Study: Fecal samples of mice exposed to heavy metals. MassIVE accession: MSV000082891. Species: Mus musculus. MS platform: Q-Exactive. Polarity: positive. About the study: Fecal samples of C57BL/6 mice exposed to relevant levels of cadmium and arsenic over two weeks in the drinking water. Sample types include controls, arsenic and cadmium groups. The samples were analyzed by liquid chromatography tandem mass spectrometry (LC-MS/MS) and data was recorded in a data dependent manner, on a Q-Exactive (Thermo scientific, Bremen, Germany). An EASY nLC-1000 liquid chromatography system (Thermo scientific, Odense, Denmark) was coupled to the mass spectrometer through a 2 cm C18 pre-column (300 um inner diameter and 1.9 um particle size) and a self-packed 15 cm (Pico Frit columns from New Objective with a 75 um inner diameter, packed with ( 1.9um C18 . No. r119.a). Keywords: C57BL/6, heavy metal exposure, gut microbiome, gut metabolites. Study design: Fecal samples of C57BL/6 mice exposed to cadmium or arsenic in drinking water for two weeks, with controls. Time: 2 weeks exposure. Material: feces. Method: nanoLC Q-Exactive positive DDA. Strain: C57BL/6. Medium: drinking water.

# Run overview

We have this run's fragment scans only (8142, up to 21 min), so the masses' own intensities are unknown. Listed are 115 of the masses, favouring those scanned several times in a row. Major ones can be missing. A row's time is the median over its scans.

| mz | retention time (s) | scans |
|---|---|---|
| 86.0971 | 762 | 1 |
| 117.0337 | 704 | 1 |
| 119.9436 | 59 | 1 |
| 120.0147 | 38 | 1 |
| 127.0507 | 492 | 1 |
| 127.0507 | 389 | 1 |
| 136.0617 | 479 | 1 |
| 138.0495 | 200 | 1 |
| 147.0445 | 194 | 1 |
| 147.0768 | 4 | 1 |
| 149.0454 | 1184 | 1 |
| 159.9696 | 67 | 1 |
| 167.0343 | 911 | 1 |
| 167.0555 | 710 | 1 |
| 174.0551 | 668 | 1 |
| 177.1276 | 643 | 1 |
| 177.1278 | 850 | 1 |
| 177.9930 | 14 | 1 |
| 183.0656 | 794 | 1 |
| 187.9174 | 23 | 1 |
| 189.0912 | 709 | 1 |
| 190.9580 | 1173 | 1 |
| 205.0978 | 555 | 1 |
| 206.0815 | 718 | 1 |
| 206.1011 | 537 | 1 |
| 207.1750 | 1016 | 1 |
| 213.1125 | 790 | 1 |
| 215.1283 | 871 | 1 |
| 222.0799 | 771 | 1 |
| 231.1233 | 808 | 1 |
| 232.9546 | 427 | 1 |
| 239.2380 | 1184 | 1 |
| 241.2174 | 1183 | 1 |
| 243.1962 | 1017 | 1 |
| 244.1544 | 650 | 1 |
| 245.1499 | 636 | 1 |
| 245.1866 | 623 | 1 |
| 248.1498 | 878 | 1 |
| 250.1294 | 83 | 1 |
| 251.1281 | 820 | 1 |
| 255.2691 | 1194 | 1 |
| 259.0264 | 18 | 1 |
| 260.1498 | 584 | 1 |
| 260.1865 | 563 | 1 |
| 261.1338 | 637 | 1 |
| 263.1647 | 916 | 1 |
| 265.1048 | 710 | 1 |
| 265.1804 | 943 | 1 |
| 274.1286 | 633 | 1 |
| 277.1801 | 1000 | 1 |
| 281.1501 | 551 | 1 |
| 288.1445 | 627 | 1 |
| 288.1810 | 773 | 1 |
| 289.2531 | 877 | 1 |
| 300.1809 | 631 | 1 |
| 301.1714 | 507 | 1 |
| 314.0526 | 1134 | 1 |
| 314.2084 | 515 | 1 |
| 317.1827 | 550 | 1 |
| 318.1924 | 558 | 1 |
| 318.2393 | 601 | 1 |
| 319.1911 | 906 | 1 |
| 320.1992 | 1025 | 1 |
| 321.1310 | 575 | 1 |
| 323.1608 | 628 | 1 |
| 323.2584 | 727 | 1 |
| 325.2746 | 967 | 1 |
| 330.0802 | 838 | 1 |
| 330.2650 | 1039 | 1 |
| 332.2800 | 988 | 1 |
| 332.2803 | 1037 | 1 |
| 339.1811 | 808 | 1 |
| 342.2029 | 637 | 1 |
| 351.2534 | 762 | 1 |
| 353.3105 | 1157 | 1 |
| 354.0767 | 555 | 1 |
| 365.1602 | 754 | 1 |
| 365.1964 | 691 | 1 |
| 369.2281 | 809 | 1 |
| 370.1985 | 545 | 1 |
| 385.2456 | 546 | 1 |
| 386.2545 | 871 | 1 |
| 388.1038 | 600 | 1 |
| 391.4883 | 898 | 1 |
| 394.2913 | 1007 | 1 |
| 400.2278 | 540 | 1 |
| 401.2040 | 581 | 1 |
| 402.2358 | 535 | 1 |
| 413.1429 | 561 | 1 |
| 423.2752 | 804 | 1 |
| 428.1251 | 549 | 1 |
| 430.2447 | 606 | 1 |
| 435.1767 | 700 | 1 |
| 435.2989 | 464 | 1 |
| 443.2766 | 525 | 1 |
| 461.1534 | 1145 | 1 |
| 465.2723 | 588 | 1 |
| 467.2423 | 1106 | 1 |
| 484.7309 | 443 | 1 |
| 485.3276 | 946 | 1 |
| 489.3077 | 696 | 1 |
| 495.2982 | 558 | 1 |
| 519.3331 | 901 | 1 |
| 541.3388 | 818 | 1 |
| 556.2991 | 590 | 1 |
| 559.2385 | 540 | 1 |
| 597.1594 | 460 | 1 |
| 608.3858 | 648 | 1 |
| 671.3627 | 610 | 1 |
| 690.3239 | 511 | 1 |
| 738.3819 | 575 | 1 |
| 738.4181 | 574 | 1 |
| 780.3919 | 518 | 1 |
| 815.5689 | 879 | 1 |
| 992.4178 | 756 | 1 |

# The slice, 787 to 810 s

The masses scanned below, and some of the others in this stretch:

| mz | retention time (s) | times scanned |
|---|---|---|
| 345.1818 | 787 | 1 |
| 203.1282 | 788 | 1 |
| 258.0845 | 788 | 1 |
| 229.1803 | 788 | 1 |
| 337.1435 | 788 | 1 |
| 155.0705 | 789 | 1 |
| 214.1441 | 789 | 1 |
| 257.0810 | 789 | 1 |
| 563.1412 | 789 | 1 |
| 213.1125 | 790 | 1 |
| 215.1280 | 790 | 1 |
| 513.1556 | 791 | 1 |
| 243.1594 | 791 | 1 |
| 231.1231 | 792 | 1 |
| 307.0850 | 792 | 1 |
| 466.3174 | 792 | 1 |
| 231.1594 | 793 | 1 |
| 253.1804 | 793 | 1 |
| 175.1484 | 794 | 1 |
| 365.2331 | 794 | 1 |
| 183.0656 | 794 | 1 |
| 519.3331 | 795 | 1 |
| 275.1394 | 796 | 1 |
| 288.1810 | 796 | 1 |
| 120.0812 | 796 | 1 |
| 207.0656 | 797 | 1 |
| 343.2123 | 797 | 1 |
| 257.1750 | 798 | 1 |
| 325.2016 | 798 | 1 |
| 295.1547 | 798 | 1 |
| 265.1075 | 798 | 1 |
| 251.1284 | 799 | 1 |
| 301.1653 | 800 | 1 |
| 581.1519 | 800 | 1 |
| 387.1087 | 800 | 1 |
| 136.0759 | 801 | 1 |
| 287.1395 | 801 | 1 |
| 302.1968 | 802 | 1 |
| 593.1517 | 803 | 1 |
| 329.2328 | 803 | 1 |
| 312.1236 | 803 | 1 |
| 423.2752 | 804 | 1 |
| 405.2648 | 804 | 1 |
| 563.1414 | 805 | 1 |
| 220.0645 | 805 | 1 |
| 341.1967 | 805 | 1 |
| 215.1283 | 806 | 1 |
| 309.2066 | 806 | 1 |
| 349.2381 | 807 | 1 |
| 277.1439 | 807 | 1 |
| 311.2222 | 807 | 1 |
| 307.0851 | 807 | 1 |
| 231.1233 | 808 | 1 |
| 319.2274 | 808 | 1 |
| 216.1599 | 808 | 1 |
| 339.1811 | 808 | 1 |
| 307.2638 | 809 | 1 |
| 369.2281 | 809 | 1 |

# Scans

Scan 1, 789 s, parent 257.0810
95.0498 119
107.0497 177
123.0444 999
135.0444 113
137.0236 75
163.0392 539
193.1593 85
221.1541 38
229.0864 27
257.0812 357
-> Dihydrodaidzein, C15H12O4, [M+H]+, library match (level 2). SMILES O=C1c2ccc(O)cc2OCC1c1ccc(O)cc1.
Peak formulas, by exact mass:
  257.0812: C15H13O4+ (precursor)
  229.0864: C14H13O3+ (loss of CO)
  163.0392: C9H7O3+ from *C1COc2cc(O)ccc2C1=O
  137.0236: C7H5O3+ (loss of C8H8O)
  135.0444: C8H7O2+ (loss of C7H6O2)
  123.0444: C7H7O2+ (loss of C8H6O2)
  107.0497: C7H7O+ (loss of C8H6O3)
  95.0498: C6H7O+ from *c1ccc(O)cc1

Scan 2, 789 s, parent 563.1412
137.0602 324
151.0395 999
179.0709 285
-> Best ion formula, uncertain: C26H27O14+. Estimated probability 0.59.
Peak formulas, by exact mass:
  179.0709: C10H11O3+
  151.0395: C8H7O3+
  137.0602: C8H9O2+

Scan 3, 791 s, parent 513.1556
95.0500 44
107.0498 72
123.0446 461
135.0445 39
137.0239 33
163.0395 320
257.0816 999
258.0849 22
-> Elutes with scan 1, and the two masses fit one molecule, C15H12O4, as [M+H]+ there and [2M+H]+ here. The ion is then C30H25O8+.
Peak formulas, by exact mass:
  257.0816: C15H13O4+
  163.0395: C9H7O3+
  123.0446: C7H7O2+
  107.0498: C7H7O+
  95.0500: C6H7O+

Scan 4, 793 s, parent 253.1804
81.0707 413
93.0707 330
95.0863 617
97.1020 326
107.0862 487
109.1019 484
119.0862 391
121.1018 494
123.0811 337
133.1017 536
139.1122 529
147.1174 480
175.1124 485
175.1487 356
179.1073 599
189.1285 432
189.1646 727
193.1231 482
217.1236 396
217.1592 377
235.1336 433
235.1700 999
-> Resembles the [M+H-H2O]+ spectrum of 5-hydroxyculmorin (CC1(C)C(O)CCC2(C)C3C(O)CC2(C)C(O)C31, m/z 237.1849); the precursor differs by +O. Ion formula C15H25O3+. Treat the relationship as a lead only.
Peak formulas, by exact mass:
  235.1700: C15H23O2+ (loss of H2O)
  217.1592: C15H21O+ (loss of 2 H2O)
  193.1231: C12H17O2+ (loss of C3H8O)
  189.1285: C13H17O+
  179.1073: C11H15O2+ (loss of C4H10O)
  175.1487: C13H19+ (loss of C2H6O3)
  175.1124: C12H15O+
  147.1174: C11H15+ (loss of C4H10O3)
  139.1122: C9H15O+ (loss of C6H10O2)
  133.1017: C10H13+ (loss of C5H12O3)
  123.0811: C8H11O+ (loss of C7H14O2)
  121.1018: C9H13+ (loss of C6H12O3)
  119.0862: C9H11+ (loss of C6H14O3)
  109.1019: C8H13+ (loss of C7H12O3)
  107.0862: C8H11+ (loss of C7H14O3)
  97.1020: C7H13+ (loss of C8H12O3)
  95.0863: C7H11+ (loss of C8H14O3)
  93.0707: C7H9+ (loss of C8H16O3)
  81.0707: C6H9+ (loss of C9H16O3)

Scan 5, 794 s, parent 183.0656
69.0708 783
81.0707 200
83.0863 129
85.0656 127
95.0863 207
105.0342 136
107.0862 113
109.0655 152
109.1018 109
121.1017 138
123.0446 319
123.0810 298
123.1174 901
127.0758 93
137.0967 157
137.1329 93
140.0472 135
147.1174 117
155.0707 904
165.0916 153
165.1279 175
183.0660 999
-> Ion C9H11O4+, likely [M+H]+ of C9H10O4; structure open. Estimated probability 0.81.
Ranked candidates for C9H10O4 [M+H]+:
  Syringaldehyde, COc1cc(C=O)cc(OC)c1O, p=7%
  (3,5-dimethoxyphenyl) formate, COc1cc(OC)cc(OC=O)c1, p=3%
  2-hydroxy-4,6-dimethoxybenzaldehyde, COc1cc(O)c(C=O)c(OC)c1, p=3%
  something else, p=87%
Peak formulas, by exact mass:
  183.0660: C9H11O4+ (precursor)
  155.0707: C8H11O3+ (loss of CO)
  140.0472: C7H8O3+•
  127.0758: C7H11O2+ (loss of C2O2)
  123.0446: C7H7O2+ (loss of C2H4O2)
  109.0655: C7H9O+ (loss of C2H2O3)
  105.0342: C7H5O+ (loss of C2H6O3)
  95.0863: C7H11+ (loss of C2O4)
  85.0656: C5H9O+ (loss of C4H2O3)
  83.0863: C6H11+ (loss of C3O4)
  81.0707: C6H9+ (loss of C3H2O4)
  69.0708: C5H9+ (loss of C4H2O4)

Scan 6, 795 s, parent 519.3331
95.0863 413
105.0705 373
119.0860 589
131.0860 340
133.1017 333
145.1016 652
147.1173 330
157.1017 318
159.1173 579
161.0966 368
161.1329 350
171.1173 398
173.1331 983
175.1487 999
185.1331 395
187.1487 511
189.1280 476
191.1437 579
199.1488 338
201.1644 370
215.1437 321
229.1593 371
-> Ion C30H47O7+, likely [M+H]+ of C30H46O7; structure open. Estimated probability 0.91.
Peak formulas, by exact mass:
  229.1593: C16H21O+
  215.1437: C15H19O+
  201.1644: C15H21+
  199.1488: C15H19+
  191.1437: C13H19O+
  189.1280: C13H17O+
  187.1487: C14H19+
  185.1331: C14H17+
  175.1487: C13H19+
  173.1331: C13H17+
  171.1173: C13H15+
  161.1329: C12H17+
  161.0966: C11H13O+
  159.1173: C12H15+
  157.1017: C12H13+
  147.1173: C11H15+
  145.1016: C11H13+
  133.1017: C10H13+
  131.0860: C10H11+
  119.0860: C9H11+
  105.0705: C8H9+
  95.0863: C7H11+

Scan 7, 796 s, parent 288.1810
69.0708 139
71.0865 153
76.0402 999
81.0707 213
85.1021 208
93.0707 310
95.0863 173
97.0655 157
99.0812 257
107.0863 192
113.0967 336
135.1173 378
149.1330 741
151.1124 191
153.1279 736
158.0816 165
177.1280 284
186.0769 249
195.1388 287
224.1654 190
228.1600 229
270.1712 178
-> Ion C14H26NO5+, likely [M+H]+ of C14H25NO5; structure open. Estimated probability 0.79. Likely class: Carboxylic acids and derivatives.
Peak formulas, by exact mass:
  270.1712: C14H24NO4+ (loss of H2O)
  228.1600: C12H22NO3+ (loss of C2H4O2)
  224.1654: C13H22NO2+ (loss of CH2O2 + H2O)
  195.1388: C12H19O2+ (loss of C2H7NO3)
  186.0769: C8H12NO4+ (loss of C6H14O)
  177.1280: C12H17O+
  158.0816: C7H12NO3+ (loss of C7H14O2)
  153.1279: C10H17O+ (loss of C4H9NO4)
  151.1124: C10H15O+ (loss of C4H11NO4)
  149.1330: C11H17+ (loss of C3H9NO5)
  135.1173: C10H15+ (loss of C4H11NO5)
  113.0967: C7H13O+ (loss of C7H13NO4)
  107.0863: C8H11+ (loss of C6H15NO5)
  99.0812: C6H11O+ (loss of C8H15NO4)
  97.0655: C6H9O+ (loss of C8H17NO4)
  95.0863: C7H11+ (loss of C7H15NO5)
  93.0707: C7H9+ (loss of C7H17NO5)
  85.1021: C6H13+
  81.0707: C6H9+
  76.0402: C2H6NO2+
  71.0865: C5H11+
  69.0708: C5H9+

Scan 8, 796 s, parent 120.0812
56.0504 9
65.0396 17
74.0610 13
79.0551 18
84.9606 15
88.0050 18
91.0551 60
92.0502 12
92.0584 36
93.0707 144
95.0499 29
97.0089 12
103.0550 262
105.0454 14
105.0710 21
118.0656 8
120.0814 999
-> Ion formula C8H10N+; adduct and structure open. Estimated probability 1.00.
Peak formulas, by exact mass:
  120.0814: C8H10N+ (precursor)
  103.0550: C8H7+ (loss of NH3)
  93.0707: C7H9+ (loss of HCN)
  92.0502: C6H6N+ (loss of C2H4)
  91.0551: C7H7+ (loss of CH3N)
  79.0551: C6H7+ (loss of C2H3N)
  65.0396: C5H5+ (loss of C3H5N)

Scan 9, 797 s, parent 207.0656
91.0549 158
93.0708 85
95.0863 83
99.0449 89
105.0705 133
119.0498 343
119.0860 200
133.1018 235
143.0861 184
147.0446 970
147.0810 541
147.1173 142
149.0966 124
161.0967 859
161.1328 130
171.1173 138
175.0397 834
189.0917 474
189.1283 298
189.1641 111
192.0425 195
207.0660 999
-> Likely Sinapic acid, COc1cc(C=CC(=O)O)cc(OC)c1O or a close isomer (C11H12O5, [M+H-H2O]+). Estimated probability 0.83.
Ranked candidates for C11H12O5 [M+H-H2O]+:
  Sinapic acid, COc1cc(C=CC(=O)O)cc(OC)c1O, p=24%
  3-hydroxy-1-(4-hydroxy-3,5-dimethoxyphenyl)prop-2-en-1-one, COc1cc(C(=O)C=CO)cc(OC)c1O, p=4%
  something else, p=72%
Peak formulas, by exact mass:
  207.0660: C11H11O4+ (precursor)
  192.0425: C10H8O4+•
  175.0397: C10H7O3+ (loss of CH4O)
  147.0446: C9H7O2+ (loss of C2H4O2)
  119.0860: C9H11+ (loss of C2O4)
  119.0498: C8H7O+ (loss of C3H4O3)
  105.0705: C8H9+ (loss of C3H2O4)
  99.0449: C5H7O2+ (loss of C6H4O2)
  93.0708: C7H9+ (loss of C4H2O4)
  91.0549: C7H7+ (loss of C4H4O4)

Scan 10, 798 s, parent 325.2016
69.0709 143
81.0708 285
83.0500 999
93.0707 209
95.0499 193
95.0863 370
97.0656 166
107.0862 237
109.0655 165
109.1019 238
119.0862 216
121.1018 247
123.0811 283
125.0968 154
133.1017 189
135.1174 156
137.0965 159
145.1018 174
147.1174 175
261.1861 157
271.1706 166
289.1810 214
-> Ion formula C18H29O5+; adduct and structure open. Estimated probability 1.00.
Peak formulas, by exact mass:
  289.1810: C18H25O3+ (loss of 2 H2O)
  271.1706: C18H23O2+ (loss of 3 H2O)
  261.1861: C17H25O2+ (loss of CH2O2 + H2O)
  147.1174: C11H15+ (loss of C7H14O5)
  145.1018: C11H13+ (loss of C7H16O5)
  137.0965: C9H13O+ (loss of C9H16O4)
  135.1174: C10H15+ (loss of C8H14O5)
  133.1017: C10H13+ (loss of C8H16O5)
  125.0968: C8H13O+
  123.0811: C8H11O+
  121.1018: C9H13+
  119.0862: C9H11+
  109.1019: C8H13+
  109.0655: C7H9O+
  107.0862: C8H11+
  97.0656: C6H9O+
  95.0863: C7H11+
  95.0499: C6H7O+
  93.0707: C7H9+
  83.0500: C5H7O+
  81.0708: C6H9+
  69.0709: C5H9+

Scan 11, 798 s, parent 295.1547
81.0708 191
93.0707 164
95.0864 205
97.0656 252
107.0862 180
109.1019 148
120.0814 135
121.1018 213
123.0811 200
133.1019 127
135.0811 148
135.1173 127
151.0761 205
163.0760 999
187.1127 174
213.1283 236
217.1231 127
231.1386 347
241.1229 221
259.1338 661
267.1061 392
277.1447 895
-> Best formula C16H22O5 as [M+H]+; not identified further.
Peak formulas, by exact mass:
  277.1447: C16H21O4+ (loss of H2O)
  259.1338: C16H19O3+ (loss of 2 H2O)
  241.1229: C16H17O2+ (loss of 3 H2O)
  231.1386: C15H19O2+ (loss of CH2O2 + H2O)
  217.1231: C14H17O2+ (loss of C2H6O3)
  213.1283: C15H17O+
  187.1127: C13H15O+ (loss of C3H8O4)
  163.0760: C10H11O2+ (loss of C6H12O3)
  151.0761: C9H11O2+ (loss of C7H12O3)
  135.1173: C10H15+ (loss of C6H8O5)
  135.0811: C9H11O+ (loss of C7H12O4)
  133.1019: C10H13+ (loss of C6H10O5)
  123.0811: C8H11O+ (loss of C8H12O4)
  121.1018: C9H13+ (loss of C7H10O5)
  109.1019: C8H13+ (loss of C8H10O5)
  107.0862: C8H11+ (loss of C8H12O5)
  97.0656: C6H9O+ (loss of C10H14O4)
  95.0864: C7H11+
  93.0707: C7H9+
  81.0708: C6H9+

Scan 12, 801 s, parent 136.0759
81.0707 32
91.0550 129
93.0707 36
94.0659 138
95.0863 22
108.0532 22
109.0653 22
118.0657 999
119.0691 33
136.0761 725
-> Ion formula C8H10NO+; adduct and structure open. Estimated probability 1.00.
Peak formulas, by exact mass:
  136.0761: C8H10NO+ (precursor)
  118.0657: C8H8N+ (loss of H2O)
  94.0659: C6H8N+ (loss of C2H2O)
  91.0550: C7H7+ (loss of CH3NO)

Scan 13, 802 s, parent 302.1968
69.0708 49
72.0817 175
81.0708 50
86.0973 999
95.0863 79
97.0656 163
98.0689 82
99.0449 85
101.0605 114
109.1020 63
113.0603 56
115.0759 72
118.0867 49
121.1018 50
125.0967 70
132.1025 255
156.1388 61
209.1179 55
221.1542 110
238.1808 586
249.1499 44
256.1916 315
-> Ion C15H28NO5+, likely [M+H]+ of C15H27NO5; structure open. Estimated probability 0.92. Likely class: Carboxylic acids and derivatives.
Peak formulas, by exact mass:
  256.1916: C14H26NO3+ (loss of CH2O2)
  249.1499: C15H21O3+ (loss of 2 H2O + NH3)
  238.1808: C14H24NO2+ (loss of CH2O2 + H2O)
  221.1542: C14H21O2+
  209.1179: C12H17O3+
  156.1388: C9H18NO+ (loss of C6H10O4)
  132.1025: C6H14NO2+ (loss of C9H14O3)
  125.0967: C8H13O+ (loss of C7H15NO4)
  121.1018: C9H13+ (loss of C6H15NO5)
  118.0867: C5H12NO2+ (loss of C10H16O3)
  115.0759: C6H11O2+ (loss of C9H17NO3)
  113.0603: C6H9O2+ (loss of C9H19NO3)
  109.1020: C8H13+ (loss of C7H15NO5)
  101.0605: C5H9O2+
  99.0449: C5H7O2+
  97.0656: C6H9O+
  95.0863: C7H11+
  86.0973: C5H12N+
  81.0708: C6H9+
  72.0817: C4H10N+
  69.0708: C5H9+

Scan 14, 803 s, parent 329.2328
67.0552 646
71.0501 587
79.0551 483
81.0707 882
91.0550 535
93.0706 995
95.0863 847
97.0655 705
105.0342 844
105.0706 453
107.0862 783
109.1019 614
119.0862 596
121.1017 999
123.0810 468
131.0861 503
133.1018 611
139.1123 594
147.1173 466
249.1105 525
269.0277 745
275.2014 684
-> Ion formula C18H33O5+; adduct and structure open. Estimated probability 1.00.
Peak formulas, by exact mass:
  275.2014: C18H27O2+ (loss of 3 H2O)
  147.1173: C11H15+
  139.1123: C9H15O+ (loss of C9H18O4)
  133.1018: C10H13+
  131.0861: C10H11+
  123.0810: C8H11O+
  121.1017: C9H13+
  119.0862: C9H11+
  109.1019: C8H13+
  107.0862: C8H11+
  105.0706: C8H9+
  105.0342: C7H5O+
  97.0655: C6H9O+
  95.0863: C7H11+
  93.0706: C7H9+
  91.0550: C7H7+
  81.0707: C6H9+
  79.0551: C6H7+
  71.0501: C4H7O+
  67.0552: C5H7+

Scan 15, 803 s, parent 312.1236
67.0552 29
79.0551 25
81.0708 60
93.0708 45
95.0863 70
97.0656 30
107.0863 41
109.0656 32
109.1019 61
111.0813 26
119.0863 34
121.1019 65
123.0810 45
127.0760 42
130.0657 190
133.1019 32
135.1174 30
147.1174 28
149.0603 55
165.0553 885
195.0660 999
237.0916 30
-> Ion formula C18H18NO4+; adduct and structure open. Estimated probability 0.93.
Peak formulas, by exact mass:
  195.0660: C10H11O4+ (loss of C8H7N)
  165.0553: C9H9O3+ (loss of C9H9NO)
  149.0603: C9H9O2+ (loss of C9H9NO2)
  130.0657: C9H8N+ (loss of C9H10O4)
  127.0760: C7H11O2+ (loss of C11H7NO2)
  123.0810: C8H11O+ (loss of C10H7NO3)
  121.1019: C9H13+ (loss of C9H5NO4)
  109.1019: C8H13+
  107.0863: C8H11+
  95.0863: C7H11+
  93.0708: C7H9+
  81.0708: C6H9+

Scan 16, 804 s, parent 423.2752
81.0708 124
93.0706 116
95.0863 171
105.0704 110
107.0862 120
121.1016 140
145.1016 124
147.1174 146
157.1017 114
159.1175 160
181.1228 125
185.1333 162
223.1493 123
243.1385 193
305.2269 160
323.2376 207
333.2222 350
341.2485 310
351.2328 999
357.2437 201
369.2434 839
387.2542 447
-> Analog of 3a-7,12-diketo-cholanic-acid (CC(CCC(=O)O)C1CCC2C3C(=O)CC4CC(O)CCC4(C)C3CC(=O)C12C); mass difference +18.0106, +H2O. That gives C24H39O6+. Most simply water added: a hydrated form, or a less dehydrated ion of the same compound, position undetermined. The formula is firmer than the structure.
Peak formulas, by exact mass:
  387.2542: C24H35O4+ (loss of 2 H2O)
  369.2434: C24H33O3+ (loss of 3 H2O)
  351.2328: C24H31O2+
  341.2485: C23H33O2+
  333.2222: C24H29O+
  323.2376: C23H31O+
  305.2269: C23H29+
  223.1493: C17H19+
  185.1333: C14H17+
  181.1228: C11H17O2+
  159.1175: C12H15+
  157.1017: C12H13+
  147.1174: C11H15+
  145.1016: C11H13+
  121.1016: C9H13+
  107.0862: C8H11+
  105.0704: C8H9+
  95.0863: C7H11+
  93.0706: C7H9+

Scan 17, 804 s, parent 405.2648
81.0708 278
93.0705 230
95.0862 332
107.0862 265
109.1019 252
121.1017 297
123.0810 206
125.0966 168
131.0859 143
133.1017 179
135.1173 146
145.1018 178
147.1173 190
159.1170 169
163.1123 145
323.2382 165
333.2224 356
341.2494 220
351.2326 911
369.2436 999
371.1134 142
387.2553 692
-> Level 3: related to the [M+H]+ ion of a known compound, CC(CCC(=O)O)C1CCC2C3C(=O)C(O)C4CC(O)CCC4(C)C3CCC12C, with -H2 (-2.0157 Da). Formula C24H36O5, [M+H]+. The formula is firmer than the structure.
Peak formulas, by exact mass:
  387.2553: C24H35O4+ (loss of H2O)
  369.2436: C24H33O3+ (loss of 2 H2O)
  351.2326: C24H31O2+ (loss of 3 H2O)
  341.2494: C23H33O2+ (loss of CH2O2 + H2O)
  333.2224: C24H29O+
  323.2382: C23H31O+
  163.1123: C11H15O+
  159.1170: C12H15+
  147.1173: C11H15+
  145.1018: C11H13+
  135.1173: C10H15+
  133.1017: C10H13+
  131.0859: C10H11+
  123.0810: C8H11O+
  121.1017: C9H13+
  109.1019: C8H13+
  107.0862: C8H11+
  95.0862: C7H11+
  93.0705: C7H9+
  81.0708: C6H9+

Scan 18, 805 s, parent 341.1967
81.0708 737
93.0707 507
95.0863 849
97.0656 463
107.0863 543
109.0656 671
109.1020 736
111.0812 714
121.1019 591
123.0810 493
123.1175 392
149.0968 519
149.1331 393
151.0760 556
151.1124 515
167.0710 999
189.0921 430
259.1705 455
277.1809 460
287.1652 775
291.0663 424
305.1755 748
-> Ion formula C18H29O6+; adduct and structure open. Estimated probability 0.99.
Peak formulas, by exact mass:
  305.1755: C18H25O4+ (loss of 2 H2O)
  287.1652: C18H23O3+ (loss of 3 H2O)
  277.1809: C17H25O3+ (loss of CH2O2 + H2O)
  259.1705: C17H23O2+
  167.0710: C9H11O3+ (loss of C9H18O3)
  151.1124: C10H15O+ (loss of C8H14O5)
  151.0760: C9H11O2+ (loss of C9H18O4)
  149.1331: C11H17+ (loss of C7H12O6)
  149.0968: C10H13O+ (loss of C8H16O5)
  123.1175: C9H15+
  123.0810: C8H11O+
  121.1019: C9H13+
  111.0812: C7H11O+
  109.1020: C8H13+
  109.0656: C7H9O+
  107.0863: C8H11+
  97.0656: C6H9O+
  95.0863: C7H11+
  93.0707: C7H9+
  81.0708: C6H9+

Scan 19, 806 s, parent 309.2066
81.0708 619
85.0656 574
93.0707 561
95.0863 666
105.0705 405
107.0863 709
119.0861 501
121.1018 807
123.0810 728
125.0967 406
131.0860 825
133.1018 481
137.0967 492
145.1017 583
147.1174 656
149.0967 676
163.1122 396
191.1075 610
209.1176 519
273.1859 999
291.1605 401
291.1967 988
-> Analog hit: Dihydroartemisinin | CC1CCC2C(C)C(O)OC3OC4(C)CCC1C32OO4 | [M+H-H2O]+ | delta +42.0470 | +C3H6. That gives C18H29O4+. The link is tentative.
Peak formulas, by exact mass:
  291.1967: C18H27O3+ (loss of H2O)
  273.1859: C18H25O2+ (loss of 2 H2O)
  191.1075: C12H15O2+ (loss of C6H14O2)
  163.1122: C11H15O+ (loss of C7H14O3)
  149.0967: C10H13O+ (loss of C8H16O3)
  147.1174: C11H15+ (loss of C7H14O4)
  145.1017: C11H13+ (loss of C7H16O4)
  137.0967: C9H13O+ (loss of C9H16O3)
  133.1018: C10H13+ (loss of C8H16O4)
  131.0860: C10H11+ (loss of C8H18O4)
  125.0967: C8H13O+ (loss of C10H16O3)
  123.0810: C8H11O+ (loss of C10H18O3)
  121.1018: C9H13+ (loss of C9H16O4)
  119.0861: C9H11+ (loss of C9H18O4)
  107.0863: C8H11+
  105.0705: C8H9+
  95.0863: C7H11+
  93.0707: C7H9+
  85.0656: C5H9O+
  81.0708: C6H9+

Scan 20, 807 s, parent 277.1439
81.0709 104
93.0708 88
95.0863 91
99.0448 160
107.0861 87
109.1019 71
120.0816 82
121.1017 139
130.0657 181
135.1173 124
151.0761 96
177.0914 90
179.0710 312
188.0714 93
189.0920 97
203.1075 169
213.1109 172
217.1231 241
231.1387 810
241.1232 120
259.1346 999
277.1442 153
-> Ion formula C16H21O4+; adduct and structure open. Estimated probability 0.99.
Ranked candidates:
  CC(=CCC1=C(C)C(=O)C(C)=C(C)C1=O)CCC(=O)O as [M+H]+, p=10%
  Cc1c(C)c(O)c(C=CC2(C)CCC(=O)O2)c(C)c1O as [M+H]+, p=5%
  Tocopheronic acid, CC1=C(C)C(=O)C(CCC(C)(O)CCC(=O)O)=C(C)C1=O as [M+H-H2O]+, p=4%
  something else, p=81%
Peak formulas, by exact mass:
  277.1442: C16H21O4+ (precursor)
  259.1346: C16H19O3+ (loss of H2O)
  241.1232: C16H17O2+ (loss of 2 H2O)
  231.1387: C15H19O2+ (loss of CH2O2)
  217.1231: C14H17O2+ (loss of C2H4O2)
  203.1075: C13H15O2+ (loss of C3H6O2)
  189.0920: C12H13O2+ (loss of C4H8O2)
  179.0710: C10H11O3+ (loss of C6H10O)
  177.0914: C11H13O2+ (loss of C5H8O2)
  151.0761: C9H11O2+ (loss of C7H10O2)
  135.1173: C10H15+ (loss of C6H6O4)
  121.1017: C9H13+ (loss of C7H8O4)
  109.1019: C8H13+ (loss of C8H8O4)
  107.0861: C8H11+ (loss of C8H10O4)
  99.0448: C5H7O2+ (loss of C11H14O2)
  95.0863: C7H11+ (loss of C9H10O4)
  93.0708: C7H9+ (loss of C9H12O4)
  81.0709: C6H9+ (loss of C10H12O4)

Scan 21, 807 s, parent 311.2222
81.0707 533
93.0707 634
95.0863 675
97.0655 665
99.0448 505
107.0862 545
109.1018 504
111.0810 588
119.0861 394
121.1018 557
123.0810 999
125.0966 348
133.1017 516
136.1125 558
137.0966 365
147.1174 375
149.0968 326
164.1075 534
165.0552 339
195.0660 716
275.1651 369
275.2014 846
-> Ion formula C18H31O4+; adduct and structure open. Estimated probability 1.00.
Peak formulas, by exact mass:
  275.2014: C18H27O2+ (loss of 2 H2O)
  165.0552: C9H9O3+
  149.0968: C10H13O+ (loss of C8H18O3)
  147.1174: C11H15+ (loss of C7H16O4)
  137.0966: C9H13O+ (loss of C9H18O3)
  133.1017: C10H13+ (loss of C8H18O4)
  125.0966: C8H13O+ (loss of C10H18O3)
  123.0810: C8H11O+ (loss of C10H20O3)
  121.1018: C9H13+ (loss of C9H18O4)
  119.0861: C9H11+ (loss of C9H20O4)
  111.0810: C7H11O+
  109.1018: C8H13+
  107.0862: C8H11+
  99.0448: C5H7O2+
  97.0655: C6H9O+
  95.0863: C7H11+
  93.0707: C7H9+
  81.0707: C6H9+

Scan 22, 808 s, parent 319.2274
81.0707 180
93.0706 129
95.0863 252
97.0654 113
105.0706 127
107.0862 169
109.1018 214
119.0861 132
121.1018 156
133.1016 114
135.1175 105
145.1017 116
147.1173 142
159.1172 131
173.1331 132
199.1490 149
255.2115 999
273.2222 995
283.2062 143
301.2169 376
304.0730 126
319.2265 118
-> Ion formula C20H31O3+; adduct and structure open. Estimated probability 1.00.
Peak formulas, by exact mass:
  319.2265: C20H31O3+ (precursor)
  301.2169: C20H29O2+ (loss of H2O)
  283.2062: C20H27O+ (loss of 2 H2O)
  273.2222: C19H29O+ (loss of CH2O2)
  255.2115: C19H27+ (loss of CH2O2 + H2O)
  199.1490: C15H19+ (loss of C5H12O3)
  173.1331: C13H17+ (loss of C7H14O3)
  159.1172: C12H15+ (loss of C8H16O3)
  147.1173: C11H15+ (loss of C9H16O3)
  145.1017: C11H13+ (loss of C9H18O3)
  135.1175: C10H15+ (loss of C10H16O3)
  133.1016: C10H13+ (loss of C10H18O3)
  121.1018: C9H13+ (loss of C11H18O3)
  119.0861: C9H11+
  109.1018: C8H13+
  107.0862: C8H11+
  105.0706: C8H9+
  97.0654: C6H9O+
  95.0863: C7H11+
  93.0706: C7H9+
  81.0707: C6H9+

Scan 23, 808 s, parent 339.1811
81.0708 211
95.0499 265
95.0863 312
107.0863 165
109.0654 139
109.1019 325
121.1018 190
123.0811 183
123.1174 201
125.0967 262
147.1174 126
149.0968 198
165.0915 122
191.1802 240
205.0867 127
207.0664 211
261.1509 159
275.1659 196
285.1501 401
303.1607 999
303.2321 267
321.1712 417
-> Ion formula C18H27O6+; adduct and structure open. Estimated probability 1.00.
Peak formulas, by exact mass:
  321.1712: C18H25O5+ (loss of H2O)
  303.1607: C18H23O4+ (loss of 2 H2O)
  285.1501: C18H21O3+ (loss of 3 H2O)
  275.1659: C17H23O3+ (loss of CH2O2 + H2O)
  261.1509: C16H21O3+ (loss of C2H6O3)
  207.0664: C11H11O4+ (loss of C7H16O2)
  205.0867: C12H13O3+ (loss of C6H14O3)
  191.1802: C14H23+ (loss of C4H4O6)
  165.0915: C10H13O2+ (loss of C8H14O4)
  149.0968: C10H13O+ (loss of C8H14O5)
  147.1174: C11H15+ (loss of C7H12O6)
  125.0967: C8H13O+
  123.1174: C9H15+
  123.0811: C8H11O+
  121.1018: C9H13+
  109.1019: C8H13+
  109.0654: C7H9O+
  107.0863: C8H11+
  95.0863: C7H11+
  95.0499: C6H7O+
  81.0708: C6H9+

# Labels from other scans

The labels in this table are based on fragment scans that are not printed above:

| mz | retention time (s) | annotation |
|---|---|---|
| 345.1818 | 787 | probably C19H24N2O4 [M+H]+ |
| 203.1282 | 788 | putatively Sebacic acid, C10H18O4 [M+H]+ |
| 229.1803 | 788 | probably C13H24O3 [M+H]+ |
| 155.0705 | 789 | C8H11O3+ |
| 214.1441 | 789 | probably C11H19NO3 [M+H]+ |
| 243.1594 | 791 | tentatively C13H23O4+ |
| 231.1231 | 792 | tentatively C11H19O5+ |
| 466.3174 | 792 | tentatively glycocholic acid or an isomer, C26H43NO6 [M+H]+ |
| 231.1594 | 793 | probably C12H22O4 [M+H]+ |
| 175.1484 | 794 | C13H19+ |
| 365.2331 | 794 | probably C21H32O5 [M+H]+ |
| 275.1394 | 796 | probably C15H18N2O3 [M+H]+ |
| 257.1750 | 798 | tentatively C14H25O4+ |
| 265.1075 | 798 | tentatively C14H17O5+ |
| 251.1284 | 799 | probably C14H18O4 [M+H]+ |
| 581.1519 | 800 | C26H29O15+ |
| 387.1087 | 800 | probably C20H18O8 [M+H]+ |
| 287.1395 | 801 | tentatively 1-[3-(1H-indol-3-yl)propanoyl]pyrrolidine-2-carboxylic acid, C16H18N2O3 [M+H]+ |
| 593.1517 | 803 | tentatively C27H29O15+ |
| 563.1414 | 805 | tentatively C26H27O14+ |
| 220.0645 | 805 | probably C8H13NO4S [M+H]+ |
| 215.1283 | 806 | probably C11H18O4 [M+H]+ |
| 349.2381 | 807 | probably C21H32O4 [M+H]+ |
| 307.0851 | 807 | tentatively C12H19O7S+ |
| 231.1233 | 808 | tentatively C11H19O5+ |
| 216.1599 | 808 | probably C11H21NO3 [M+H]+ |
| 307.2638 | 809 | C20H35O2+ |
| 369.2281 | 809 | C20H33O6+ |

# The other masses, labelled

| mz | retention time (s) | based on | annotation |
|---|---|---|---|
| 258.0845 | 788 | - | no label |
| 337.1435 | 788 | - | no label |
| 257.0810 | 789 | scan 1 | putatively Dihydrodaidzein, C15H12O4 [M+H]+ |
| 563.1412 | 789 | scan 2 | tentatively C26H27O14+ |
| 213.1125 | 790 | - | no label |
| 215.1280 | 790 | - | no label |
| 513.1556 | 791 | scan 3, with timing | probably [2M+H]+ of the molecule that gives 257.0810 (putatively Dihydrodaidzein) |
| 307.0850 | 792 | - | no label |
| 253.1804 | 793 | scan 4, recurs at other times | C15H25O3+ (perhaps background, or a peak's tail) |
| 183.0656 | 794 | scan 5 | probably C9H10O4 [M+H]+ |
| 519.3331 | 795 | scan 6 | probably C30H46O7 [M+H]+ |
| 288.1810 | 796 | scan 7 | probably C14H25NO5 [M+H]+ |
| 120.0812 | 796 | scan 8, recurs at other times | C8H10N+ (perhaps background, or a peak's tail) |
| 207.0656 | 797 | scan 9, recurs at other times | likely Sinapic acid or an isomer, C11H12O5 [M+H-H2O]+ (perhaps background, or a peak's tail) |
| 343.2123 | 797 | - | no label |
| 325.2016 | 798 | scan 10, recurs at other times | C18H29O5+ (perhaps background, or a peak's tail) |
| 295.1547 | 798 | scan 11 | probably C16H22O5 [M+H]+ |
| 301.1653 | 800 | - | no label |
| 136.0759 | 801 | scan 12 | C8H10NO+ |
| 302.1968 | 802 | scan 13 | probably C15H27NO5 [M+H]+ |
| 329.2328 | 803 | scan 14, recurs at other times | C18H33O5+ (perhaps background, or a peak's tail) |
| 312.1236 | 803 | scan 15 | C18H18NO4+ |
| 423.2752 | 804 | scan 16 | C24H39O6+ |
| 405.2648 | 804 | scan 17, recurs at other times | probably C24H36O5 [M+H]+ (perhaps background, or a peak's tail) |
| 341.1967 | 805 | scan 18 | C18H29O6+ |
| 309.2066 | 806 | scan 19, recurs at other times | C18H29O4+ (perhaps background, or a peak's tail) |
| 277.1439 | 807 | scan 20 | C16H21O4+ |
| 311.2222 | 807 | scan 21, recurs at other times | C18H31O4+ (perhaps background, or a peak's tail) |
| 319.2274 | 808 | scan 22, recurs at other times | C20H31O3+ (perhaps background, or a peak's tail) |
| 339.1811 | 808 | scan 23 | C18H27O6+ |

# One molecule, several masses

- At 789 s, 2 masses probably come from one molecule, putatively Dihydrodaidzein (C15H12O4): 257.0810 [M+H]+ and 513.1556 [2M+H]+.